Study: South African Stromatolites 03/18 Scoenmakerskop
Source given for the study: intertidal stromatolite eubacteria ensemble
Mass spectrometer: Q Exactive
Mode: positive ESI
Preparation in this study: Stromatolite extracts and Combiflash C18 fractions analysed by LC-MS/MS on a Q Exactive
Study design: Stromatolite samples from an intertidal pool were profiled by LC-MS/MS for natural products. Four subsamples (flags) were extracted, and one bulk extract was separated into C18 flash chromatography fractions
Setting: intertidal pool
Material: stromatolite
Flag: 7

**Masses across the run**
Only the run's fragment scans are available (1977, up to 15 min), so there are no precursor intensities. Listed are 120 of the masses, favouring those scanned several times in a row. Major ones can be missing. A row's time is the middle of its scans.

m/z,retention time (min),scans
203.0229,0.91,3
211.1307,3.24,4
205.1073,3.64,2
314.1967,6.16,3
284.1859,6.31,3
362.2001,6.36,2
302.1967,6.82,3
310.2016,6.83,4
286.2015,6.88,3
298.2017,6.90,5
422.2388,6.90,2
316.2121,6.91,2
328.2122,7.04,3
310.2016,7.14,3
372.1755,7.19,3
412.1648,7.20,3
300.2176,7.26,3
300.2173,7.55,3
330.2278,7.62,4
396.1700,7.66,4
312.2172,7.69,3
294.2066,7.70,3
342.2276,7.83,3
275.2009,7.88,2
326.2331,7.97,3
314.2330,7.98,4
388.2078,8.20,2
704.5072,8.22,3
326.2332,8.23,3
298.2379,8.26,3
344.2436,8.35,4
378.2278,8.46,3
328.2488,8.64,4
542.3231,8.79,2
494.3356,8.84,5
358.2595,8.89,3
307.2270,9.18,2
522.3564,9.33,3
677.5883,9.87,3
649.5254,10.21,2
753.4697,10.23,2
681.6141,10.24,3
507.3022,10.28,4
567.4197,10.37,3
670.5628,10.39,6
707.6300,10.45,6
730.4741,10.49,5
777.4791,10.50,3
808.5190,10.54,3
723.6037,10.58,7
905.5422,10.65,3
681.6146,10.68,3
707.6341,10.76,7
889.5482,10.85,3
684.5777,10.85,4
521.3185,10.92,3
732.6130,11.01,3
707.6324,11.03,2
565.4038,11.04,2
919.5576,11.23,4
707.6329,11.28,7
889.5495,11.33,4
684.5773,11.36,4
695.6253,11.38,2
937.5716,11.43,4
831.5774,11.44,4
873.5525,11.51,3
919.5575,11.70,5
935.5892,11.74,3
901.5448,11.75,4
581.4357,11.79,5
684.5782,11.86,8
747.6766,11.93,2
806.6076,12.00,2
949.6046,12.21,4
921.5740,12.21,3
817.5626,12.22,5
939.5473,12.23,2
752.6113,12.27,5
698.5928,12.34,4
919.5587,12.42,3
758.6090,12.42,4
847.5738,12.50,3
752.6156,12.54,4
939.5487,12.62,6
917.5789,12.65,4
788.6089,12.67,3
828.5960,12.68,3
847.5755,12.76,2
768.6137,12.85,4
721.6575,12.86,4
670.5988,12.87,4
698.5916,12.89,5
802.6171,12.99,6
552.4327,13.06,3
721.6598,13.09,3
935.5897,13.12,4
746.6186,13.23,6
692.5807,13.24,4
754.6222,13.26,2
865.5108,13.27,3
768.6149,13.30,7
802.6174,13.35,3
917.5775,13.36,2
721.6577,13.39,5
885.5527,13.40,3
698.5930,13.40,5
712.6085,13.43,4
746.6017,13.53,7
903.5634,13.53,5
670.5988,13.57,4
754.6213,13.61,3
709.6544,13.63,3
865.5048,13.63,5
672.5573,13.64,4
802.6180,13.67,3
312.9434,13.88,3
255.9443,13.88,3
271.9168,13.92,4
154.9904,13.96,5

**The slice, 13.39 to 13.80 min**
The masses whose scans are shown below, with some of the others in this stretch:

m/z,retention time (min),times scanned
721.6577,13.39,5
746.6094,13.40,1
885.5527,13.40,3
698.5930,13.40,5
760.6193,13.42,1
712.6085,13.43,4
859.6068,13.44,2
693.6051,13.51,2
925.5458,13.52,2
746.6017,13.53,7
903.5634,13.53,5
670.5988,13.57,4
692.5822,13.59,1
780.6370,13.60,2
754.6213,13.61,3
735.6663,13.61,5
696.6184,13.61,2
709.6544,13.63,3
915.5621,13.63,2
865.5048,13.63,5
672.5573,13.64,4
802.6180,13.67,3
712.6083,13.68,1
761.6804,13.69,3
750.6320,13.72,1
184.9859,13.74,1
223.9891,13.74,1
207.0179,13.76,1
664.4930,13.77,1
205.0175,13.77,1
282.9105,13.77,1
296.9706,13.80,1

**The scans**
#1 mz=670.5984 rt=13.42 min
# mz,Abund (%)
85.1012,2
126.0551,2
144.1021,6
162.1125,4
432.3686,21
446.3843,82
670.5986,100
Tentative composition C40H80NO6+.
Fragment ions: 144.1021 = C7H14NO2+; 162.1125 = C7H16NO3+; 432.3686 = C24H50NO5+; 446.3843 = C25H52NO5+; 670.5986 = precursor

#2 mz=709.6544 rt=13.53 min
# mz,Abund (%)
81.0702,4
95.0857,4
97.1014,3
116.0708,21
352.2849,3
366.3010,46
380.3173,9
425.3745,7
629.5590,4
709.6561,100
Low-mass fragments fit 116.0708 C5H10NO2+, 97.1014 C7H13+, 95.0857 C7H11+, 81.0702 C6H9+.

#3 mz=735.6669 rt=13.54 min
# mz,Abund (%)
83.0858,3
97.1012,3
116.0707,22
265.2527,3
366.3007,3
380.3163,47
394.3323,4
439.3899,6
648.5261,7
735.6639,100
Low-mass fragments fit 116.0707 C5H10NO2+, 97.1012 C7H13+, 83.0858 C6H11+.

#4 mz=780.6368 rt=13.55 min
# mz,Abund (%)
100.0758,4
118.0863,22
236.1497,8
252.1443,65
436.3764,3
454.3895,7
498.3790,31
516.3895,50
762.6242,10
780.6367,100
Tentative composition C46H86NO8+.
Fragment ions: 100.0758 = C5H10NO+; 118.0863 = C5H12NO2+; 236.1497 = C10H22NO5+; 252.1443 = C10H22NO6+; 454.3895 = C27H52NO4+; 498.3790 = C28H52NO6+; 516.3895 = C28H54NO7+; 762.6242 = C46H84NO7+ (loss of H2O); 780.6367 = precursor

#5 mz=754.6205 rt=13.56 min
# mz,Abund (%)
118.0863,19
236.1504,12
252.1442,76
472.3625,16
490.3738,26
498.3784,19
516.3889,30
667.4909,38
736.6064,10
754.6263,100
Low-mass fragments fit 118.0863 C5H12NO2+.

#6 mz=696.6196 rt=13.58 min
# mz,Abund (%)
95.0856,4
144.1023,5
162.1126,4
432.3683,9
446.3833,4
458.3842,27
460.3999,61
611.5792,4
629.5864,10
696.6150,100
Low-mass fragments fit 162.1126 C7H16NO3+, 144.1023 C7H14NO2+, 95.0856 C7H11+.

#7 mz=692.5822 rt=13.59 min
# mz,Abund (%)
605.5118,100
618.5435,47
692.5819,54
Tentative composition C40H79NNaO6+. Another ion of the same compound would help confirm this.
Fragment ions: 605.5118 = C36H70NaO5+ (loss of C4H9NO); 618.5435 = C37H73NNaO4+ (loss of C3H6O2); 692.5819 = precursor

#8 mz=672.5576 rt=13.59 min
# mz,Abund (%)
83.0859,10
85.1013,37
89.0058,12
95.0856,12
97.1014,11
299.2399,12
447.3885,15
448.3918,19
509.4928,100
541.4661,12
Low-mass fragments fit 97.1014 C7H13+, 95.0856 C7H11+, 85.1013 C6H13+, 83.0859 C6H11+.

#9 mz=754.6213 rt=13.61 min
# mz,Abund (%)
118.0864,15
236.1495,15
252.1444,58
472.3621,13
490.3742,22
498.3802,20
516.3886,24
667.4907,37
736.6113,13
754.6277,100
Precursor loses H2O to 736.6113. Low-mass fragments fit 118.0864 C5H12NO2+.

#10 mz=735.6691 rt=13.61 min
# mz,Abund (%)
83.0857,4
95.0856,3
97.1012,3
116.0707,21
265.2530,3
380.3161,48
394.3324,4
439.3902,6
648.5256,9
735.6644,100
Low-mass fragments fit 116.0707 C5H10NO2+, 97.1012 C7H13+, 95.0856 C7H11+, 83.0857 C6H11+.

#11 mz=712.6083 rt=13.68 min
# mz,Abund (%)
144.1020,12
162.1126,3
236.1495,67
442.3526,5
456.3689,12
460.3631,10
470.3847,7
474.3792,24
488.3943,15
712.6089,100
Fragments are those of a DGTS or DGTA betaine lipid. Mass fits DGTS 32:0, C42H81NO7, as [M+H]+. Sum composition; the individual chains are not resolved.
Fragment ions: 144.1020 = C7H14NO2+; 162.1126 = C7H16NO3+; 236.1495 = C10H22NO5+; 442.3526 = C25H48NO5+; 456.3689 = C26H50NO5+; 460.3631 = C25H50NO6+; 470.3847 = C27H52NO5+; 474.3792 = C26H52NO6+; 488.3943 = C27H54NO6+; 712.6089 = precursor

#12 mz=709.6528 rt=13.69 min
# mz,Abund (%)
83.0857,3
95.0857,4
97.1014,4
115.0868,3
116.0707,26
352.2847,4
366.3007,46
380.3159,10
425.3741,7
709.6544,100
Low-mass fragments fit 116.0707 C5H10NO2+, 115.0868 C5H11N2O+, 97.1014 C7H13+, 95.0857 C7H11+, 83.0857 C6H11+.

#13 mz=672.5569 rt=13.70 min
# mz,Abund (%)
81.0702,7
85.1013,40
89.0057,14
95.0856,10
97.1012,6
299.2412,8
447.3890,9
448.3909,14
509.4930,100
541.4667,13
Tentative formulas, best first: C42H74NO5+, score 0.69. Top candidate: [M+NH4]+ of C42H70O5. If C42H74NO5+: fragment formulas: 509.4930 C33H65O3+, 97.1012 C7H13+, 95.0856 C7H11+, 85.1013 C6H13+, 81.0702 C6H9+.

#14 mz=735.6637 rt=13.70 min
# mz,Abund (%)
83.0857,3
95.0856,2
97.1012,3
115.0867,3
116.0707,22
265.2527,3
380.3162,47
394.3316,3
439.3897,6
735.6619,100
Low-mass fragments fit 116.0707 C5H10NO2+, 115.0867 C5H11N2O+, 97.1012 C7H13+, 95.0856 C7H11+, 83.0857 C6H11+. Tentative formulas, best first: C45H87N2O5+, score 0.13.

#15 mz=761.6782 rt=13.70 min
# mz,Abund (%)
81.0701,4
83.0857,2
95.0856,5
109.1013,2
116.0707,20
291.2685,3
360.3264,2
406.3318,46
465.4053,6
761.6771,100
Low-mass fragments fit 116.0707 C5H10NO2+, 109.1013 C8H13+, 95.0856 C7H11+, 83.0857 C6H11+, 81.0701 C6H9+.

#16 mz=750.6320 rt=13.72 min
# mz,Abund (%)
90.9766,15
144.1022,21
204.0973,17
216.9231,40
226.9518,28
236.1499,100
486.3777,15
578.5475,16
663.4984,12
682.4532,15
Low-mass fragments fit 144.1022 C7H14NO2+.

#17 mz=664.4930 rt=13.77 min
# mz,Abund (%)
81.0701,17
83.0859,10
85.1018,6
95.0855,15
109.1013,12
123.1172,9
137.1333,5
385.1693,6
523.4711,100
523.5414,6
[M+H]+ of PE 30:0, C35H70NO8P (rule-based lipid annotation). Only the total of carbons and double bonds is known.
Fragment ions: 81.0701 = C6H9+; 83.0859 = C6H11+; 85.1018 = C6H13+; 95.0855 = C7H11+; 109.1013 = C8H13+; 123.1172 = C9H15+; 137.1333 = C10H17+; 523.4711 = C33H63O4+ (loss of C2H8NO4P)

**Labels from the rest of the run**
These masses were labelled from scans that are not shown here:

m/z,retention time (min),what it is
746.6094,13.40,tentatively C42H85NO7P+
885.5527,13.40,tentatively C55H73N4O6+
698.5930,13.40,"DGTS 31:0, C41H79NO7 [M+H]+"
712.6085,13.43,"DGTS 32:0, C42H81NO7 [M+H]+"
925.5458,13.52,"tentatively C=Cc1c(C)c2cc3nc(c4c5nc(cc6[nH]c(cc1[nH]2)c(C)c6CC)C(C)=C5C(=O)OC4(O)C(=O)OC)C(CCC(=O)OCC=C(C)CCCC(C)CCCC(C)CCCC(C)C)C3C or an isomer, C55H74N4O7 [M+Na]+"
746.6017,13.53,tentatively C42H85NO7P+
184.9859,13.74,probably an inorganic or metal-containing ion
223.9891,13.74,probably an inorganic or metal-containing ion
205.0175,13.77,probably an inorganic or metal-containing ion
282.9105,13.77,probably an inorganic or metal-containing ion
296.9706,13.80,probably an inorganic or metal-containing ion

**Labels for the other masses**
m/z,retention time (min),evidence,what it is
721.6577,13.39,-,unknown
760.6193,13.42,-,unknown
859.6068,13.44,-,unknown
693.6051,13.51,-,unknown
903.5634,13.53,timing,probably [M+H]+ of the molecule that gives 925.5458 (C55H74N4O7)
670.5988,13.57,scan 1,tentatively C40H80NO6+
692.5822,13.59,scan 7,tentatively C40H79NNaO6+
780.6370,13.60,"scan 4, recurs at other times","tentatively C46H86NO8+ (perhaps background, or a peak's tail)"
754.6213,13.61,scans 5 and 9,unknown
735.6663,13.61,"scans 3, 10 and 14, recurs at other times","unknown (perhaps background, or a peak's tail)"
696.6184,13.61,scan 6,unknown
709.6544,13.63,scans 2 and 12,unknown
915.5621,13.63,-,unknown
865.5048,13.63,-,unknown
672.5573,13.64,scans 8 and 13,unknown
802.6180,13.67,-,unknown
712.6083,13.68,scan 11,"DGTS 32:0, C42H81NO7 [M+H]+"
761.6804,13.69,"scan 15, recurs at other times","unknown (perhaps background, or a peak's tail)"
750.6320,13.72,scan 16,unknown
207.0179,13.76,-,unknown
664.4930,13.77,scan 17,"PE 30:0, C35H70NO8P [M+H]+"

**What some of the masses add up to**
- At 13.52 min, 2 masses probably come from one molecule, tentatively C=Cc1c(C)c2cc3nc(c4c5nc(cc6[nH]c(cc1[nH]2)c(C)c6CC)C(C)=C5C(=O)OC4(O)C(=O)OC)C(CCC(=O)OCC=C(C)CCCC(C)CCCC(C)CCCC(C)C)C3C or an isomer (C55H74N4O7): 925.5458 [M+Na]+ and 903.5634 [M+H]+.